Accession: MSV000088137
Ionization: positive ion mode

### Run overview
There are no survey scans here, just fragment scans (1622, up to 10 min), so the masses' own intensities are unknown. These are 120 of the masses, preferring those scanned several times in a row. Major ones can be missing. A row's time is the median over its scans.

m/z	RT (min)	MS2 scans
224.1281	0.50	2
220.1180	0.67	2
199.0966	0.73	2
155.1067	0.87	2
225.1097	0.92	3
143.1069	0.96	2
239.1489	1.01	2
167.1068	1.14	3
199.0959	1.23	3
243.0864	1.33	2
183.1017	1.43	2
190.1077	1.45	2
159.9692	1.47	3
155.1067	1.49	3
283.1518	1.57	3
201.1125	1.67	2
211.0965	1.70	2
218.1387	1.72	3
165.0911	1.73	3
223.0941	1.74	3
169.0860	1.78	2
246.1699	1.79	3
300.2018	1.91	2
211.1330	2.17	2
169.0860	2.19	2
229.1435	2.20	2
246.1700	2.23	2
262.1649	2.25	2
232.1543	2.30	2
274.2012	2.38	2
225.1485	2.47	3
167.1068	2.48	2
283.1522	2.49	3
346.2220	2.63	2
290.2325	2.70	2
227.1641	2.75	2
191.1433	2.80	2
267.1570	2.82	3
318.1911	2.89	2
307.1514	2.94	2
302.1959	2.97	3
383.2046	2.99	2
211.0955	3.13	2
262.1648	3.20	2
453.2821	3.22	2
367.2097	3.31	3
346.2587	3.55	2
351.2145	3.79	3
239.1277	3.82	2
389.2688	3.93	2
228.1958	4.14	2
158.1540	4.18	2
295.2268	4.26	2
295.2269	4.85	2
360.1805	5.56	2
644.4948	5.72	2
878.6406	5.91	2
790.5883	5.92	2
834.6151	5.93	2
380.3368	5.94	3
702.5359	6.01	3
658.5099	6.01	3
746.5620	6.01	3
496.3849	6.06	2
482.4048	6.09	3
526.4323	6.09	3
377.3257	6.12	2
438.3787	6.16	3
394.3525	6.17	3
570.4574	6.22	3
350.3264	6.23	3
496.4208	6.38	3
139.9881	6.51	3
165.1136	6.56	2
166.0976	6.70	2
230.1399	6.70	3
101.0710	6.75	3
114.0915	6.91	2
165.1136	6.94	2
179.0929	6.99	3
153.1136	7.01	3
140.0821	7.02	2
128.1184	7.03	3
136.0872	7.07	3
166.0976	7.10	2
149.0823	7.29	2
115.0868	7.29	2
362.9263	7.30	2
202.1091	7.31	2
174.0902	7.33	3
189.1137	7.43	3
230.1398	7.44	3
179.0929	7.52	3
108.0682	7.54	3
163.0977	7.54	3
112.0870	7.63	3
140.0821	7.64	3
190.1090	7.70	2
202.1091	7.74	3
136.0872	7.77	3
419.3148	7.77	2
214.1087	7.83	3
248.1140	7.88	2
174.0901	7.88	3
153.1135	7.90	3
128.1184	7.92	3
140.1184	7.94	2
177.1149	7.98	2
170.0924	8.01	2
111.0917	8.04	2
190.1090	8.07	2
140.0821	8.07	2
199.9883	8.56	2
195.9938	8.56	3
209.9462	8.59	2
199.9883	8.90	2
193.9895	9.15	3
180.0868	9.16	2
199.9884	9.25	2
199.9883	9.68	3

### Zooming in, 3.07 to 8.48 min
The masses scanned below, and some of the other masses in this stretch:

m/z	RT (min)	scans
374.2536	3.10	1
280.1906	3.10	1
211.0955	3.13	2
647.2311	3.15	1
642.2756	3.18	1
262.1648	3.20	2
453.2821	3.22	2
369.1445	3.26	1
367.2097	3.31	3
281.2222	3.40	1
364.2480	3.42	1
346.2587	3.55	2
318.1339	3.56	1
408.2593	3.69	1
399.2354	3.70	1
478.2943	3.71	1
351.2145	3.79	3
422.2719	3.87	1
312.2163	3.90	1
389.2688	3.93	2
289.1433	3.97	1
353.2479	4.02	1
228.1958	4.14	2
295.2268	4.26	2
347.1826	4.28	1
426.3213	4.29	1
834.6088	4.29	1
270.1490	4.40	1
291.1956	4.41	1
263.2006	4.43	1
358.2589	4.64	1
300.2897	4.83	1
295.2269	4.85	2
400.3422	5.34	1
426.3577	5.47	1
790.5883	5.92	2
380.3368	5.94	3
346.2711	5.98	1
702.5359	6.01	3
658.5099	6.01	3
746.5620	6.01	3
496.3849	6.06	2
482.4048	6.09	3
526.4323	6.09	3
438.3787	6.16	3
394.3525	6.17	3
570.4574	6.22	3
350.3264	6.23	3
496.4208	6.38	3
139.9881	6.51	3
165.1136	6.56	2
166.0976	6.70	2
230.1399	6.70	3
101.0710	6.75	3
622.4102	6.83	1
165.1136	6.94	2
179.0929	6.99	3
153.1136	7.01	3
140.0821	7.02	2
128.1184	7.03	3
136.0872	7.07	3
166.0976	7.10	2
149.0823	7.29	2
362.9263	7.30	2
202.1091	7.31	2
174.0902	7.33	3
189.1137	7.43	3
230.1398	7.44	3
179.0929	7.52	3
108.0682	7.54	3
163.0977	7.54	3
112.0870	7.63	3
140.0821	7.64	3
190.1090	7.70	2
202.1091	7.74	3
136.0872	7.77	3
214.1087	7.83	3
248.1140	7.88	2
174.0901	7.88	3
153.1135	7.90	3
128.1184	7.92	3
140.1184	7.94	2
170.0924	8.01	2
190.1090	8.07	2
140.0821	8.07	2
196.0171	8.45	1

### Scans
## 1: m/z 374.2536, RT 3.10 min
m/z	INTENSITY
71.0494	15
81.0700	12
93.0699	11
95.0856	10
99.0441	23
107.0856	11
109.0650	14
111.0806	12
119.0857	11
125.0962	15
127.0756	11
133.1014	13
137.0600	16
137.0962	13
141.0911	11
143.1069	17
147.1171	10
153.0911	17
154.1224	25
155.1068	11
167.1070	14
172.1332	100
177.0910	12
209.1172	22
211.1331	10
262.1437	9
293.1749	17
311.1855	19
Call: The ion is C19H36NO6+. Estimated probability 0.91.
Peak assignments: 71.0494 = C4H7O+ | 81.0700 = C6H9+ | 93.0699 = C7H9+ | 95.0856 = C7H11+ | 99.0441 = C5H7O2+ | 107.0856 = C8H11+ | 109.0650 = C7H9O+ | 111.0806 = C7H11O+ | 119.0857 = C9H11+ | 125.0962 = C8H13O+ | 127.0756 = C7H11O2+ | 133.1014 = C10H13+ | 137.0600 = C8H9O2+ | 137.0962 = C9H13O+ | 141.0911 = C8H13O2+ | 143.1069 = C8H15O2+ | 147.1171 = C11H15+ | 153.0911 = C9H13O2+ | 154.1224 = C9H16NO+ | 155.1068 = C9H15O2+ | 167.1070 = C10H15O2+ | 172.1332 = C9H18NO2+ | 177.0910 = C11H13O2+ | 211.1331 = C12H19O3+ | 293.1749 = C17H25O4+ | 311.1855 = C17H27O5+

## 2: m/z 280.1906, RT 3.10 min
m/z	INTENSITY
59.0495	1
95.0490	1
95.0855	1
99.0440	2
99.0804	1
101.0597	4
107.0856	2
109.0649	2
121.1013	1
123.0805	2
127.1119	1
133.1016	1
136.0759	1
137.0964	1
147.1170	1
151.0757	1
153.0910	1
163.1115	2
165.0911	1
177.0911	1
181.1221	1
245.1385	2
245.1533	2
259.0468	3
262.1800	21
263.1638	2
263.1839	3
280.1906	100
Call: The ion is C16H26NO3+. Estimated probability 0.99.
Peak assignments: 59.0495 = C3H7O+ | 95.0490 = C6H7O+ | 95.0855 = C7H11+ | 99.0440 = C5H7O2+ | 99.0804 = C6H11O+ | 101.0597 = C5H9O2+ | 107.0856 = C8H11+ | 109.0649 = C7H9O+ | 121.1013 = C9H13+ | 123.0805 = C8H11O+ | 127.1119 = C8H15O+ | 133.1016 = C10H13+ | 136.0759 = C8H10NO+ | 137.0964 = C9H13O+ | 147.1170 = C11H15+ | 151.0757 = C9H11O2+ | 153.0910 = C9H13O2+ | 163.1115 = C11H15O+ | 165.0911 = C10H13O2+ | 177.0911 = C11H13O2+ | 181.1221 = C11H17O2+ (loss of C5H9NO) | 245.1533 = C16H21O2+ (loss of H2O + NH3) | 262.1800 = C16H24NO2+ (loss of H2O) | 263.1638 = C16H23O3+ (loss of NH3) | 280.1906 = C16H26NO3+ precursor

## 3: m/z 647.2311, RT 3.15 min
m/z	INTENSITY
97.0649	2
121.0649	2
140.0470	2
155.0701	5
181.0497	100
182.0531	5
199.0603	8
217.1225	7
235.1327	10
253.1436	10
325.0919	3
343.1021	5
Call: Likely formula C30H40O14 ([M+Na]+, ion C30H40NaO14+). Estimated probability 0.87.
Ranked candidates for C30H40O14 [M+Na]+: 40% COc1cc(C(=O)OCC2OC(OC3CC4(C)COC(C)(C3)C4(O)C=CC(C)=CC(=O)O)C(O)C(O)C2O)cc(OC)c1O | 60% not listed
Peak assignments: 155.0701 = C8H11O3+ | 181.0497 = C9H9O4+ | 199.0603 = C9H11O5+ | 217.1225 = C14H17O2+ | 235.1327 = C14H19O3+ | 253.1436 = C14H21O4+ | 343.1021 = C15H19O9+

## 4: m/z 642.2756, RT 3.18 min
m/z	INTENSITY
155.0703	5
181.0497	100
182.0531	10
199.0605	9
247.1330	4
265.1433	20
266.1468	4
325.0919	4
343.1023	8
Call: Elutes with scan 3, and the two masses fit one molecule, C30H40O14, as [M+Na]+ there and [M+NH4]+ here. Tentatively COc1cc(C(=O)OCC2OC(OC3CC4(C)COC(C)(C3)C4(O)C=CC(C)=CC(=O)O)C(O)C(O)C2O)cc(OC)c1O or a related isomer (C30H40O14, [M+NH4]+). Estimated probability 0.57.
Peak assignments: 155.0703 = C8H11O3+ | 181.0497 = C9H9O4+ | 199.0605 = C9H11O5+ | 265.1433 = C15H21O4+ | 325.0919 = C15H17O8+ | 343.1023 = C15H19O9+

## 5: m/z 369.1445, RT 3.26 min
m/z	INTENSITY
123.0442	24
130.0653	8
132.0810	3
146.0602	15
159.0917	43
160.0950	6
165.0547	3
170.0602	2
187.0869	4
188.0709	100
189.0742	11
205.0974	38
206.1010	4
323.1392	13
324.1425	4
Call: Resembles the [M+H]+ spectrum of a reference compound (O=C(CCc1ccccc1)NC(Cc1c[nH]c2ccccc12)C(=O)O, m/z 337.1547); the precursor differs by +O2. (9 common, 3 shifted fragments) Formula C20H20N2O5, [M+H]+. Probably two more oxygens; the site is not known. The scaffold is a hypothesis.
Peak assignments: 123.0442 = C7H7O2+ | 130.0653 = C9H8N+ | 132.0810 = C9H10N+ | 146.0602 = C9H8NO+ | 159.0917 = C10H11N2+ | 165.0547 = C9H9O3+ | 170.0602 = C11H8NO+ | 187.0869 = C11H11N2O+ | 188.0709 = C11H10NO2+ | 205.0974 = C11H13N2O2+ | 323.1392 = C19H19N2O3+ (loss of CH2O2)

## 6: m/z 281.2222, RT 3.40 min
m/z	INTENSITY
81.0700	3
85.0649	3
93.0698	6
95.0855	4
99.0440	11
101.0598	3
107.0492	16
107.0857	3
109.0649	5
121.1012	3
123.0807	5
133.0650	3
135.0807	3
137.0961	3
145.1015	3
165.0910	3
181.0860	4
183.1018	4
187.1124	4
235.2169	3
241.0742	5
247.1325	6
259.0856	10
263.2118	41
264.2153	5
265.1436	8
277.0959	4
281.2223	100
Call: The ion is C16H29N2O2+. Estimated probability 0.97.
Peak assignments: 81.0700 = C6H9+ | 85.0649 = C5H9O+ | 93.0698 = C7H9+ | 95.0855 = C7H11+ | 99.0440 = C5H7O2+ | 101.0598 = C5H9O2+ | 107.0492 = C7H7O+ | 107.0857 = C8H11+ | 109.0649 = C7H9O+ | 121.1012 = C9H13+ | 123.0807 = C8H11O+ | 133.0650 = C9H9O+ | 135.0807 = C9H11O+ | 137.0961 = C9H13O+ | 145.1015 = C11H13+ | 165.0910 = C10H13O2+ | 235.2169 = C15H27N2+ (loss of CH2O2) | 263.2118 = C16H27N2O+ (loss of H2O) | 281.2223 = C16H29N2O2+ precursor

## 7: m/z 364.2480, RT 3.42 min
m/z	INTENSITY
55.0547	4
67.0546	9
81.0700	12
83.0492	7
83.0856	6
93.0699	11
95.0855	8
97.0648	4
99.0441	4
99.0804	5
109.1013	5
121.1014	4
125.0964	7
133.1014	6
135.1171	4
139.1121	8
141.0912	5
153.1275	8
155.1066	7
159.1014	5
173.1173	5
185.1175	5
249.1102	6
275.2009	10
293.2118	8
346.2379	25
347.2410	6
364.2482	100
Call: The ion is C21H34NO4+. Estimated probability 0.97.
Peak assignments: 55.0547 = C4H7+ | 67.0546 = C5H7+ | 81.0700 = C6H9+ | 83.0492 = C5H7O+ | 83.0856 = C6H11+ | 93.0699 = C7H9+ | 95.0855 = C7H11+ | 97.0648 = C6H9O+ | 99.0441 = C5H7O2+ | 99.0804 = C6H11O+ | 109.1013 = C8H13+ | 121.1014 = C9H13+ | 125.0964 = C8H13O+ | 133.1014 = C10H13+ | 135.1171 = C10H15+ | 139.1121 = C9H15O+ | 141.0912 = C8H13O2+ | 153.1275 = C10H17O+ | 155.1066 = C9H15O2+ | 159.1014 = C8H15O3+ | 173.1173 = C9H17O3+ | 185.1175 = C10H17O3+ | 275.2009 = C18H27O2+ (loss of C3H7NO2) | 293.2118 = C18H29O3+ (loss of C3H5NO) | 346.2379 = C21H32NO3+ (loss of H2O) | 364.2482 = C21H34NO4+ precursor

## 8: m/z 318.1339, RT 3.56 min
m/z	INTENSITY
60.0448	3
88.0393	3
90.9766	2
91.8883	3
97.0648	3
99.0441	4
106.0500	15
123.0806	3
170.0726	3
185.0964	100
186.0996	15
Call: Likely formula C17H19NO5 ([M+H]+, ion C17H20NO5+). Estimated probability 0.99. Likely class: Naphthalenes.
Ranked candidates for C17H19NO5 [M+H]+: 17% COc1ccc2cc(C(C)C(=O)NC(CO)C(=O)O)ccc2c1 (in silico) | 83% not listed
Peak assignments: 99.0441 = C5H7O2+ | 106.0500 = C3H8NO3+ | 185.0964 = C13H13O+

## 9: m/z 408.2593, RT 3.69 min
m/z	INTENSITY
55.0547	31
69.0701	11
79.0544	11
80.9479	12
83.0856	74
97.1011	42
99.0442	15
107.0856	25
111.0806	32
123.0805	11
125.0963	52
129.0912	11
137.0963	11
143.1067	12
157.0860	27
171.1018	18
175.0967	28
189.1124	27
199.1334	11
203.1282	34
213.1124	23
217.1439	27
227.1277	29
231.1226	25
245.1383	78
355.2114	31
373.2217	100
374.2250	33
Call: Likely formula C19H34O8 ([M+NH4]+, ion C19H38NO8+). Estimated probability 0.98.
Peak assignments: 55.0547 = C4H7+ | 69.0701 = C5H9+ | 79.0544 = C6H7+ | 83.0856 = C6H11+ | 97.1011 = C7H13+ | 99.0442 = C5H7O2+ | 107.0856 = C8H11+ | 111.0806 = C7H11O+ | 123.0805 = C8H11O+ | 125.0963 = C8H13O+ | 129.0912 = C7H13O2+ | 137.0963 = C9H13O+ | 143.1067 = C8H15O2+ | 157.0860 = C8H13O3+ | 171.1018 = C9H15O3+ | 175.0967 = C8H15O4+ | 189.1124 = C9H17O4+ | 199.1334 = C11H19O3+ | 203.1282 = C10H19O4+ | 213.1124 = C11H17O4+ | 217.1439 = C11H21O4+ | 231.1226 = C11H19O5+ | 245.1383 = C12H21O5+ | 355.2114 = C19H31O6+ (loss of 2 H2O + NH3) | 373.2217 = C19H33O7+ (loss of H2O + NH3)

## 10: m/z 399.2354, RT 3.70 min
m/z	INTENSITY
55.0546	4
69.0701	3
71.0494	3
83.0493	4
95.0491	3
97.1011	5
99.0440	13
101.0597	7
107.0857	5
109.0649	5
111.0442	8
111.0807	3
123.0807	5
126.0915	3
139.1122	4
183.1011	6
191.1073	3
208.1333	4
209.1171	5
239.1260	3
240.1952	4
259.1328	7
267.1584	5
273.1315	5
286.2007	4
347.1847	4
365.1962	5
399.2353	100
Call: Best ion formula, uncertain: C19H36NaO7+. Another ion of the same compound would help confirm this. Estimated probability 0.72.
Peak assignments: 55.0546 = C4H7+ | 69.0701 = C5H9+ | 71.0494 = C4H7O+ | 83.0493 = C5H7O+ | 95.0491 = C6H7O+ | 97.1011 = C7H13+ | 99.0440 = C5H7O2+ | 101.0597 = C5H9O2+ | 107.0857 = C8H11+ | 109.0649 = C7H9O+ | 111.0442 = C6H7O2+ | 111.0807 = C7H11O+ | 123.0807 = C8H11O+ | 139.1122 = C9H15O+ | 183.1011 = C10H15O3+ | 191.1073 = C12H15O2+ | 209.1171 = C12H17O3+ | 239.1260 = C11H20NaO4+ | 273.1315 = C11H22NaO6+ | 399.2353 = C19H36NaO7+ precursor

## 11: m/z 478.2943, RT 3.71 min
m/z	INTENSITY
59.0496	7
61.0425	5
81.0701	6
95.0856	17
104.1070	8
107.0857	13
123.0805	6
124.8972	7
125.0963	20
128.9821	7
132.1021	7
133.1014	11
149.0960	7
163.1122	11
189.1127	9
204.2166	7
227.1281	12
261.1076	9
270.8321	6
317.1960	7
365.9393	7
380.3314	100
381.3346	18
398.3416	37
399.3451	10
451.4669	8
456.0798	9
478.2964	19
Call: Low-mass fragments fit 163.1122 C11H15O+, 149.0960 C10H13O+, 133.1014 C10H13+, 132.1021 C6H14NO2+, 125.0963 C8H13O+, 123.0805 C8H11O+, 107.0857 C8H11+, 104.1070 C5H14NO+, 95.0856 C7H11+, 81.0701 C6H9+, 59.0496 C3H7O+. No confident formula. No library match.

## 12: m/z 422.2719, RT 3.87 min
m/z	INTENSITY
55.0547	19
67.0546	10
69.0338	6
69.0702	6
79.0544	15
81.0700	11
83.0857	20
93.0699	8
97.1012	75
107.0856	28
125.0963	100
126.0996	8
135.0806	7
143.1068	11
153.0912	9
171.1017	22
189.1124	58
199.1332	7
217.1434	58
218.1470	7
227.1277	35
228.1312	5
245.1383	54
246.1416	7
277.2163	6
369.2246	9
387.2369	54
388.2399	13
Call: Low-mass fragments fit 171.1017 C9H15O3+, 153.0912 C9H13O2+, 143.1068 C8H15O2+, 135.0806 C9H11O+, 125.0963 C8H13O+, 107.0856 C8H11+, 97.1012 C7H13+, 93.0699 C7H9+, 83.0857 C6H11+, 81.0700 C6H9+, 79.0544 C6H7+, 69.0702 C5H9+, 69.0338 C4H5O+, 67.0546 C5H7+, 55.0547 C4H7+. No confident formula. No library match.

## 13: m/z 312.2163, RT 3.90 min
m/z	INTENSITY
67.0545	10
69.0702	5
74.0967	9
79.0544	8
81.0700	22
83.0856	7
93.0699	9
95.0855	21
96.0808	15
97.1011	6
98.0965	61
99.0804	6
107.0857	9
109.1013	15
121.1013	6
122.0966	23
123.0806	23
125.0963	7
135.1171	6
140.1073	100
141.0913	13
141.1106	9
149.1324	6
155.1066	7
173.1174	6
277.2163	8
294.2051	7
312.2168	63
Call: The ion is C17H30NO4+. Estimated probability 0.99.
Peak assignments: 67.0545 = C5H7+ | 69.0702 = C5H9+ | 74.0967 = C4H12N+ | 79.0544 = C6H7+ | 81.0700 = C6H9+ | 83.0856 = C6H11+ | 93.0699 = C7H9+ | 95.0855 = C7H11+ | 96.0808 = C6H10N+ | 97.1011 = C7H13+ | 98.0965 = C6H12N+ | 99.0804 = C6H11O+ | 107.0857 = C8H11+ | 109.1013 = C8H13+ | 121.1013 = C9H13+ | 122.0966 = C8H12N+ | 123.0806 = C8H11O+ | 125.0963 = C8H13O+ | 135.1171 = C10H15+ | 140.1073 = C8H14NO+ | 141.0913 = C8H13O2+ | 149.1324 = C11H17+ | 155.1066 = C9H15O2+ | 173.1174 = C9H17O3+ | 312.2168 = C17H30NO4+ precursor

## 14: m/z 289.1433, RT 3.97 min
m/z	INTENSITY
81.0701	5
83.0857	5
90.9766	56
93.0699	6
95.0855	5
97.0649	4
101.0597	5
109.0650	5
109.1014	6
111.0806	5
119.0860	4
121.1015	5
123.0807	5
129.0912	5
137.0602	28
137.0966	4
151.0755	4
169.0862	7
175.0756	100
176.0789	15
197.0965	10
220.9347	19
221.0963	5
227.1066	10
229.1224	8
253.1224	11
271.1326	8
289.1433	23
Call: The ion is C17H21O4+. Estimated probability 0.99.
Peak assignments: 81.0701 = C6H9+ | 83.0857 = C6H11+ | 93.0699 = C7H9+ | 95.0855 = C7H11+ | 97.0649 = C6H9O+ | 101.0597 = C5H9O2+ | 109.0650 = C7H9O+ | 109.1014 = C8H13+ | 111.0806 = C7H11O+ | 119.0860 = C9H11+ | 121.1015 = C9H13+ | 123.0807 = C8H11O+ | 129.0912 = C7H13O2+ | 137.0602 = C8H9O2+ | 137.0966 = C9H13O+ | 151.0755 = C9H11O2+ | 169.0862 = C9H13O3+ | 175.0756 = C11H11O2+ | 197.0965 = C14H13O+ (loss of C3H8O3) | 221.0963 = C16H13O+ | 227.1066 = C15H15O2+ (loss of C2H6O2) | 229.1224 = C15H17O2+ (loss of C2H4O2) | 253.1224 = C17H17O2+ (loss of 2 H2O) | 271.1326 = C17H19O3+ (loss of H2O) | 289.1433 = C17H21O4+ precursor

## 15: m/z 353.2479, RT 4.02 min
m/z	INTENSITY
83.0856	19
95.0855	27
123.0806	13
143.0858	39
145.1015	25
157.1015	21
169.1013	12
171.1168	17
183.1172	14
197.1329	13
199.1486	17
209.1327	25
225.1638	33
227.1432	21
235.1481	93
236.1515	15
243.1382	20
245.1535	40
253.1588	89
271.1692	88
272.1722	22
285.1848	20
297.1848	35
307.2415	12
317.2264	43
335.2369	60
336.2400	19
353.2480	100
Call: The ion is C24H33O2+. Estimated probability 0.99. Likely class: Steroids and steroid derivatives.
Peak assignments: 83.0856 = C6H11+ | 95.0855 = C7H11+ | 123.0806 = C8H11O+ | 143.0858 = C11H11+ | 145.1015 = C11H13+ | 157.1015 = C12H13+ | 169.1013 = C13H13+ | 171.1168 = C13H15+ | 183.1172 = C14H15+ | 197.1329 = C15H17+ | 199.1486 = C15H19+ | 209.1327 = C16H17+ | 225.1638 = C17H21+ | 227.1432 = C16H19O+ | 235.1481 = C18H19+ | 243.1382 = C16H19O2+ | 245.1535 = C16H21O2+ | 253.1588 = C18H21O+ | 271.1692 = C18H23O2+ (loss of C6H10) | 285.1848 = C19H25O2+ (loss of C5H8) | 297.1848 = C20H25O2+ (loss of C4H8) | 307.2415 = C23H31+ (loss of CH2O2) | 317.2264 = C24H29+ (loss of 2 H2O) | 335.2369 = C24H31O+ (loss of H2O) | 353.2480 = C24H33O2+ precursor

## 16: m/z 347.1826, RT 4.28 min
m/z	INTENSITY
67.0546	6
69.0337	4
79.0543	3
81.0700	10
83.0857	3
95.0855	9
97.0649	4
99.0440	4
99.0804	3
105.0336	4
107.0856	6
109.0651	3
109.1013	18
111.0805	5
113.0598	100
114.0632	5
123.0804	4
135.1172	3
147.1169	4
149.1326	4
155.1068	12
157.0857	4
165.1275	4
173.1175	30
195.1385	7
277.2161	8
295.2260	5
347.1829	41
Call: Likely formula C18H28O5 ([M+Na]+, ion C18H28NaO5+). Another ion of the same compound would help confirm this. Estimated probability 0.70.
Peak assignments: 67.0546 = C5H7+ | 69.0337 = C4H5O+ | 81.0700 = C6H9+ | 95.0855 = C7H11+ | 97.0649 = C6H9O+ | 99.0440 = C5H7O2+ | 107.0856 = C8H11+ | 109.1013 = C8H13+ | 111.0805 = C7H11O+ | 113.0598 = C6H9O2+ | 123.0804 = C8H11O+ | 155.1068 = C9H15O2+ | 165.1275 = C11H17O+ | 173.1175 = C9H17O3+ | 195.1385 = C12H19O2+ | 347.1829 = C18H28NaO5+ precursor

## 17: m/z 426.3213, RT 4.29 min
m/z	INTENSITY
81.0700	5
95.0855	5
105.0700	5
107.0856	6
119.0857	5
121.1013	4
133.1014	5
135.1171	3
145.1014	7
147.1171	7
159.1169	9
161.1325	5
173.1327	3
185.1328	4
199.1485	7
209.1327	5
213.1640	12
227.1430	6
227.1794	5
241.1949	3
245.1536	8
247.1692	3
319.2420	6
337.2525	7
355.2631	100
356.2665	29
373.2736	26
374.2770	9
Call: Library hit: cholic acid; C24H40O5; [M+NH4]+; C1(O)CCC2(C)C(C1)CC(O)C1C2CC(O)C2(C)C(C(C)CCC(=O)O)CCC12. (Lipids and lipid-like molecules / Steroids and steroid derivatives).
Peak assignments: 81.0700 = C6H9+ | 95.0855 = C7H11+ | 105.0700 = C8H9+ | 107.0856 = C8H11+ | 119.0857 = C9H11+ | 121.1013 = C9H13+ | 133.1014 = C10H13+ | 135.1171 = C10H15+ | 145.1014 = C11H13+ | 147.1171 = C11H15+ | 159.1169 = C12H15+ | 161.1325 = C12H17+ | 173.1327 = C13H17+ | 185.1328 = C14H17+ | 199.1485 = C15H19+ | 209.1327 = C16H17+ | 213.1640 = C16H21+ | 227.1430 = C16H19O+ | 227.1794 = C17H23+ | 337.2525 = C24H33O+ | 355.2631 = C24H35O2+ | 373.2736 = C24H37O3+ (loss of 2 H2O + NH3)

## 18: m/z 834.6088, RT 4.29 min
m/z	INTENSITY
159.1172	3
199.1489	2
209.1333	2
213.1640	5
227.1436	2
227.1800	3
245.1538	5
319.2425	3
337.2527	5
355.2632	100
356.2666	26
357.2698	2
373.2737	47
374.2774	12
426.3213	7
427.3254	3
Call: Appears at about the same time as scan 17, and the two masses fit one molecule, C24H40O5, as [M+NH4]+ there and [2M+NH4]+ here. So this ion is probably C48H84NO10+.
Peak assignments: 213.1640 = C16H21+ | 245.1538 = C16H21O2+ | 337.2527 = C24H33O+ | 355.2632 = C24H35O2+ | 373.2737 = C24H37O3+ | 426.3213 = C24H44NO5+

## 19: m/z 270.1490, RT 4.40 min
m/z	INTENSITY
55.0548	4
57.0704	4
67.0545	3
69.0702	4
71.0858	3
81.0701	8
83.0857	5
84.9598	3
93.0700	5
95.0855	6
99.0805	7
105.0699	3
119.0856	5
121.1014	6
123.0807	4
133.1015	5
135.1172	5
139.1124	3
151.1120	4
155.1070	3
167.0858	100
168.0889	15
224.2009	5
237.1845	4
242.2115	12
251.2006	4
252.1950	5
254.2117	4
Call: The ion is C17H20NO2+. Estimated probability 1.00.
Peak assignments: 69.0702 = C5H9+ | 81.0701 = C6H9+ | 83.0857 = C6H11+ | 93.0700 = C7H9+ | 95.0855 = C7H11+ | 99.0805 = C6H11O+ | 119.0856 = C9H11+ | 121.1014 = C9H13+ | 133.1015 = C10H13+ | 135.1172 = C10H15+ | 167.0858 = C13H11+

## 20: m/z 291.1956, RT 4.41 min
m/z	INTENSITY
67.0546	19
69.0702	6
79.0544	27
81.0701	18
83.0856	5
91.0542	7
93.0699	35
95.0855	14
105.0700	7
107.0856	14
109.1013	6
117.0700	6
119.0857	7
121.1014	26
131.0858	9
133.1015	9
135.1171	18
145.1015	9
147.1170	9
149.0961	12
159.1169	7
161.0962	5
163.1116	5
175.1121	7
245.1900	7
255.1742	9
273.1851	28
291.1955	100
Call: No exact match. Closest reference: FA 18:3;O ([M+H-H2O]+ 277.2162), shifted by +13.9793 (+O -H2). (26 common, 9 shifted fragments) That gives C18H27O3+. Suggests CH2 oxidized to a carbonyl. The scaffold is a hypothesis.
Peak assignments: 67.0546 = C5H7+ | 69.0702 = C5H9+ | 79.0544 = C6H7+ | 81.0701 = C6H9+ | 83.0856 = C6H11+ | 91.0542 = C7H7+ | 93.0699 = C7H9+ | 95.0855 = C7H11+ | 105.0700 = C8H9+ | 107.0856 = C8H11+ | 109.1013 = C8H13+ | 117.0700 = C9H9+ | 119.0857 = C9H11+ | 121.1014 = C9H13+ | 131.0858 = C10H11+ | 133.1015 = C10H13+ | 135.1171 = C10H15+ | 145.1015 = C11H13+ | 147.1170 = C11H15+ | 149.0961 = C10H13O+ | 159.1169 = C12H15+ | 161.0962 = C11H13O+ | 163.1116 = C11H15O+ | 175.1121 = C12H15O+ | 255.1742 = C18H23O+ (loss of 2 H2O) | 273.1851 = C18H25O2+ (loss of H2O) | 291.1955 = C18H27O3+ precursor

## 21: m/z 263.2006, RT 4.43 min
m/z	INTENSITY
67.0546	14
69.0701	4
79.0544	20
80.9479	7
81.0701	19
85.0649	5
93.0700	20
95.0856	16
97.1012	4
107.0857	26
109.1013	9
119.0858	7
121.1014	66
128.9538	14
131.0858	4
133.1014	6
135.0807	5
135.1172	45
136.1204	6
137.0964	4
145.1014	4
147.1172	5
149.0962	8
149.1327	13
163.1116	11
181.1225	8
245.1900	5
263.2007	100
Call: The ion is C17H27O2+. Estimated probability 1.00.
Peak assignments: 67.0546 = C5H7+ | 69.0701 = C5H9+ | 79.0544 = C6H7+ | 81.0701 = C6H9+ | 85.0649 = C5H9O+ | 93.0700 = C7H9+ | 95.0856 = C7H11+ | 97.1012 = C7H13+ | 107.0857 = C8H11+ | 109.1013 = C8H13+ | 119.0858 = C9H11+ | 121.1014 = C9H13+ | 131.0858 = C10H11+ | 133.1014 = C10H13+ | 135.0807 = C9H11O+ | 135.1172 = C10H15+ | 137.0964 = C9H13O+ | 145.1014 = C11H13+ | 147.1172 = C11H15+ | 149.0962 = C10H13O+ | 149.1327 = C11H17+ | 163.1116 = C11H15O+ | 181.1225 = C11H17O2+ (loss of C6H10) | 245.1900 = C17H25O+ (loss of H2O) | 263.2007 = C17H27O2+ precursor

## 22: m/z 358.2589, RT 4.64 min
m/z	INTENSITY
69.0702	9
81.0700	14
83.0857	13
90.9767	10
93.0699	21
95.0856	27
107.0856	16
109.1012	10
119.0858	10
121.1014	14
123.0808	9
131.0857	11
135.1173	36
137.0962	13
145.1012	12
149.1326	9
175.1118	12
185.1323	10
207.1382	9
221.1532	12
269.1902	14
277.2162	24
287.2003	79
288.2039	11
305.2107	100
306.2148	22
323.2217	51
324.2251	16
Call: Likely formula C19H32O5 ([M+NH4]+, ion C19H36NO5+). Estimated probability 0.94.
Peak assignments: 69.0702 = C5H9+ | 81.0700 = C6H9+ | 83.0857 = C6H11+ | 93.0699 = C7H9+ | 95.0856 = C7H11+ | 107.0856 = C8H11+ | 109.1012 = C8H13+ | 119.0858 = C9H11+ | 121.1014 = C9H13+ | 123.0808 = C8H11O+ | 131.0857 = C10H11+ | 135.1173 = C10H15+ | 137.0962 = C9H13O+ | 145.1012 = C11H13+ | 149.1326 = C11H17+ | 175.1118 = C12H15O+ | 185.1323 = C14H17+ | 269.1902 = C19H25O+ | 277.2162 = C18H29O2+ | 287.2003 = C19H27O2+ | 305.2107 = C19H29O3+ (loss of 2 H2O + NH3) | 323.2217 = C19H31O4+ (loss of H2O + NH3)

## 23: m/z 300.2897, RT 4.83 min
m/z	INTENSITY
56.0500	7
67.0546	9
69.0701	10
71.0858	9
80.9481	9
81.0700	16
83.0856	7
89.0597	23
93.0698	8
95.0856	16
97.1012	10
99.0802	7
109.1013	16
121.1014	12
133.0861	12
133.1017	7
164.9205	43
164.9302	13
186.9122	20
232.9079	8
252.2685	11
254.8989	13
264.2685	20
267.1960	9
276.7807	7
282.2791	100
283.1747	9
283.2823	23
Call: The ion is C18H38NO2+. Estimated probability 1.00.
Peak assignments: 56.0500 = C3H6N+ | 67.0546 = C5H7+ | 69.0701 = C5H9+ | 71.0858 = C5H11+ | 81.0700 = C6H9+ | 83.0856 = C6H11+ | 93.0698 = C7H9+ | 95.0856 = C7H11+ | 97.1012 = C7H13+ | 99.0802 = C6H11O+ | 109.1013 = C8H13+ | 121.1014 = C9H13+ | 133.1017 = C10H13+ | 252.2685 = C17H34N+ (loss of CH4O2) | 264.2685 = C18H34N+ (loss of 2 H2O) | 282.2791 = C18H36NO+ (loss of H2O)

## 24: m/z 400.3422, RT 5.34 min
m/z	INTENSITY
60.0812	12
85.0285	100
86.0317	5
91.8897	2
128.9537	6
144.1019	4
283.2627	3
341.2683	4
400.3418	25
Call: The ion is C23H46NO4+. Estimated probability 1.00. Likely class: Fatty Acyls.
Peak assignments: 60.0812 = C3H10N+ | 85.0285 = C4H5O2+ | 341.2683 = C20H37O4+ (loss of C3H9N) | 400.3418 = C23H46NO4+ precursor

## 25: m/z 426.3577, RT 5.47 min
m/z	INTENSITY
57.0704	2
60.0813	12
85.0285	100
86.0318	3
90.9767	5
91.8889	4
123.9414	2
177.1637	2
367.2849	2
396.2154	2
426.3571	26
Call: Lipid: CAR 18:1 (C25H47NO4, [M+H]+). Double-bond position and branching are not determined.
Peak assignments: 60.0813 = C3H10N+ | 85.0285 = C4H5O2+ | 426.3571 = C25H48NO4+ precursor

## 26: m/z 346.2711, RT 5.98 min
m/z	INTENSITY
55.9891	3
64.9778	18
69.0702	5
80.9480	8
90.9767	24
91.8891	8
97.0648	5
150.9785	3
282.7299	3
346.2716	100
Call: The ion is C20H37NNaO2+. Another ion of the same compound would help confirm this.

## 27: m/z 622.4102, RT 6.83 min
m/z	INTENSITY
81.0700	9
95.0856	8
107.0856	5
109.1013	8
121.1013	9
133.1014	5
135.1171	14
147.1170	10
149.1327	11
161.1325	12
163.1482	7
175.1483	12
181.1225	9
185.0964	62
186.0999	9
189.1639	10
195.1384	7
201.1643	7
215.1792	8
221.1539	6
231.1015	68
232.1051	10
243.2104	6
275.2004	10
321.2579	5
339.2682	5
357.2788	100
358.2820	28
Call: Likely formula C38H52O6 ([M+NH4]+, ion C38H56NO6+). Estimated probability 0.94. Likely class: Steroids and steroid derivatives.
Ranked candidates for C38H52O6 [M+NH4]+: 9% COc1ccc2cc(C(C)C(=O)OC3CCC4(C)C(C3)CC(O)C3C4CCC4(C)C(C(C)CCC(=O)O)CCC34)ccc2c1 (in silico) | 3% COc1ccc2cc(C(C)C(=O)OC3CCC4(C)C(CCC5C4CC(O)C4(C)C(C(C)CCC(=O)O)CCC54)C3)ccc2c1 (in silico) | 88% not listed
Peak assignments: 81.0700 = C6H9+ | 95.0856 = C7H11+ | 107.0856 = C8H11+ | 109.1013 = C8H13+ | 121.1013 = C9H13+ | 133.1014 = C10H13+ | 135.1171 = C10H15+ | 147.1170 = C11H15+ | 149.1327 = C11H17+ | 161.1325 = C12H17+ | 163.1482 = C12H19+ | 175.1483 = C13H19+ | 181.1225 = C11H17O2+ | 185.0964 = C13H13O+ | 189.1639 = C14H21+ | 195.1384 = C12H19O2+ | 201.1643 = C15H21+ | 215.1792 = C16H23+ | 221.1539 = C14H21O2+ | 231.1015 = C14H15O3+ | 243.2104 = C18H27+ | 275.2004 = C18H27O2+ | 321.2579 = C24H33+ | 339.2682 = C24H35O+ | 357.2788 = C24H37O2+

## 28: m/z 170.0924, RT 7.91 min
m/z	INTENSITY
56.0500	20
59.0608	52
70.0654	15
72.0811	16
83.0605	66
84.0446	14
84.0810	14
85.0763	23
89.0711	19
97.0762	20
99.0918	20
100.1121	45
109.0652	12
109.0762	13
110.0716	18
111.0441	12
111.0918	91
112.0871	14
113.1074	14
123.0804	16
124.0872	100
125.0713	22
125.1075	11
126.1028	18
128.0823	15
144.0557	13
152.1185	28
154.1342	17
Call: Likely formula C7H11N3O2 ([M+H]+, ion C7H12N3O2+). Estimated probability 0.80.
Ranked candidates: 6% 1-Methyl-L-histidine, Cn1cnc(CC(N)C(=O)O)c1 as [M+H]+ | 6% 3-methylhistidine, C[n+]1c[nH]cc1CC(N)C(=O)O as [M+H]+ | 4% 2-(1H-imidazol-5-ylmethylamino)propanoic acid, CC(NCc1cnc[nH]1)C(=O)O as [M+H]+ | 84% not listed
Peak assignments: 56.0500 = C3H6N+ | 59.0608 = C2H7N2+ | 70.0654 = C4H8N+ | 72.0811 = C4H10N+ (loss of C3H2N2O2) | 83.0605 = C4H7N2+ (loss of C3H5NO2) | 84.0446 = C4H6NO+ (loss of C3H6N2O) | 84.0810 = C5H10N+ (loss of C2H2N2O2) | 85.0763 = C4H9N2+ (loss of C3H3NO2) | 89.0711 = C3H9N2O+ (loss of C4H3NO) | 97.0762 = C5H9N2+ (loss of C2H3NO2) | 99.0918 = C5H11N2+ (loss of C2HNO2) | 109.0762 = C6H9N2+ (loss of CH3NO2) | 110.0716 = C5H8N3+ (loss of C2H4O2) | 111.0441 = C6H7O2+ (loss of CH5N3) | 111.0918 = C6H11N2+ (loss of CHNO2) | 112.0871 = C5H10N3+ (loss of C2H2O2) | 124.0872 = C6H10N3+ (loss of CH2O2) | 125.0713 = C6H9N2O+ (loss of CH3NO) | 126.1028 = C6H12N3+ (loss of CO2) | 128.0823 = C5H10N3O+ (loss of C2H2O)

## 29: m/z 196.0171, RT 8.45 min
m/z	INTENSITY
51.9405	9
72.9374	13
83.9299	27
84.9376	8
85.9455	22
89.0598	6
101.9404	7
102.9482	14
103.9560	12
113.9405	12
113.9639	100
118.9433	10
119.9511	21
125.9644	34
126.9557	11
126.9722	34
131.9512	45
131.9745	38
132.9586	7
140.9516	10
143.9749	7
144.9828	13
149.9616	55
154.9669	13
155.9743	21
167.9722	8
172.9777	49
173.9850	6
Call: Reads as inorganic or metal-containing ion. Estimated probability 0.80.

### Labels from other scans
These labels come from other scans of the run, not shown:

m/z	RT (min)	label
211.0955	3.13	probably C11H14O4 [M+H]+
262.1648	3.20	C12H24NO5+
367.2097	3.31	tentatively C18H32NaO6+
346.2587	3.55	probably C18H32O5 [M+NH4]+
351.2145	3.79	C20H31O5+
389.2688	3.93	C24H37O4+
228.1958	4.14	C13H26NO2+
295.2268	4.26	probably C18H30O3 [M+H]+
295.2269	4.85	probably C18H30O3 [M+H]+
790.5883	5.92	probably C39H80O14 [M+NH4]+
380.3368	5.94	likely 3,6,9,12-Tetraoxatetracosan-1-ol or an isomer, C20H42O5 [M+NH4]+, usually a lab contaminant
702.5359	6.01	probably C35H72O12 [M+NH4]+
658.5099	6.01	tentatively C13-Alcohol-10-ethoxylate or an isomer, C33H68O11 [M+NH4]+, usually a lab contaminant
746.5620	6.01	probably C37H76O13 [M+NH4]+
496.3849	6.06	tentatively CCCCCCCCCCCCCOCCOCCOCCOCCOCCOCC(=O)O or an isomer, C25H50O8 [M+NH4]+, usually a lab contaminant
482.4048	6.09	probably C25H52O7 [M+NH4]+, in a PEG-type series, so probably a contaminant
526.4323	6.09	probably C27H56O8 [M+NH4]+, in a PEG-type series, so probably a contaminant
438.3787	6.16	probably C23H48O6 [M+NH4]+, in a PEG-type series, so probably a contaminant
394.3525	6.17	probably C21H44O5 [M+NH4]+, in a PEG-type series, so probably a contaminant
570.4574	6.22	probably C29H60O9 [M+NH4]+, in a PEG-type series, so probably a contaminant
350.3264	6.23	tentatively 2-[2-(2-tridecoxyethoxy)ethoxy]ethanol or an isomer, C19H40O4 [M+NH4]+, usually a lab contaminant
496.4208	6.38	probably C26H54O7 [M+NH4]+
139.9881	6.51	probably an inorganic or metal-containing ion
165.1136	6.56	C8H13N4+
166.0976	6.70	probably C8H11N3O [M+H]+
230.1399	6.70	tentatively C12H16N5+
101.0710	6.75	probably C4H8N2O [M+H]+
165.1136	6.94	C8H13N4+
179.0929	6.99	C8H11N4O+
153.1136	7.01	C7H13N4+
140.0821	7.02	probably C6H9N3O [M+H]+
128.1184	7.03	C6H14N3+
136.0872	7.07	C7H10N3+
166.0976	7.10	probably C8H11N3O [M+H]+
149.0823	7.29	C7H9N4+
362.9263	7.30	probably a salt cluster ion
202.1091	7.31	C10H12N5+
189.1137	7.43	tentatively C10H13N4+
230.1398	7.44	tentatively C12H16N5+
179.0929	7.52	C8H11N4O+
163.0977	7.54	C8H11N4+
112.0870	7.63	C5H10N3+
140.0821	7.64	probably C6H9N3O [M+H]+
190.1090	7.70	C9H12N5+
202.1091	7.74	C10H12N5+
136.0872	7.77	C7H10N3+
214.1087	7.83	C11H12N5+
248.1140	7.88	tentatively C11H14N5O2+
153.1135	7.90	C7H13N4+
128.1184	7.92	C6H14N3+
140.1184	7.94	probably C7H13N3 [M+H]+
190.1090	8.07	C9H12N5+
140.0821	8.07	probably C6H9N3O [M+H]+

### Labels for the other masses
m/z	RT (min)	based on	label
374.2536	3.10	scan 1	C19H36NO6+
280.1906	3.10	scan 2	C16H26NO3+
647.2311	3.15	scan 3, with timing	probably [M+Na]+ of the molecule that gives 642.2756 (C30H40O14)
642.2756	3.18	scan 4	tentatively COc1cc(C(=O)OCC2OC(OC3CC4(C)COC(C)(C3)C4(O)C=CC(C)=CC(=O)O)C(O)C(O)C2O)cc(OC)c1O or an isomer, C30H40O14 [M+NH4]+
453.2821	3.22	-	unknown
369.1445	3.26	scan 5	probably C20H20N2O5 [M+H]+
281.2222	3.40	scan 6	C16H29N2O2+
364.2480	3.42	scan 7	C21H34NO4+
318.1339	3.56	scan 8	probably C17H19NO5 [M+H]+
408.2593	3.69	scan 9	probably C19H34O8 [M+NH4]+
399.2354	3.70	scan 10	tentatively C19H36NaO7+
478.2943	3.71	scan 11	unknown
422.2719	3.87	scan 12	unknown
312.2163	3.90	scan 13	C17H30NO4+
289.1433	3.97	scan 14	C17H21O4+
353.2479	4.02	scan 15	C24H33O2+
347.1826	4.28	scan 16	probably C18H28O5 [M+Na]+
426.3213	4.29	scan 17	putatively cholic acid, C24H40O5 [M+NH4]+
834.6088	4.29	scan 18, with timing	probably [2M+NH4]+ of the molecule that gives 426.3213 (putatively cholic acid)
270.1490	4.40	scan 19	C17H20NO2+
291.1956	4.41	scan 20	C18H27O3+
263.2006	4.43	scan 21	C17H27O2+
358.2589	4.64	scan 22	probably C19H32O5 [M+NH4]+
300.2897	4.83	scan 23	C18H38NO2+
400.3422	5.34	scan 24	C23H46NO4+
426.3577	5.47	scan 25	CAR 18:1, C25H47NO4 [M+H]+
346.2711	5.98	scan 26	probably C20H37NNaO2+
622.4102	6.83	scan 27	probably C38H52O6 [M+NH4]+
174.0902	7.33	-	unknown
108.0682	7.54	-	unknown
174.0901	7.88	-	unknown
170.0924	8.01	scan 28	probably C7H11N3O2 [M+H]+
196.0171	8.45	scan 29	probably an inorganic or metal-containing ion

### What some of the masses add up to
- At 3.18 min, 2 masses probably come from one molecule, tentatively COc1cc(C(=O)OCC2OC(OC3CC4(C)COC(C)(C3)C4(O)C=CC(C)=CC(=O)O)C(O)C(O)C2O)cc(OC)c1O or an isomer (C30H40O14): 642.2756 [M+NH4]+ and 647.2311 [M+Na]+.
- At 4.29 min, 2 masses probably come from one molecule, putatively cholic acid (C24H40O5): 426.3213 [M+NH4]+ and 834.6088 [2M+NH4]+.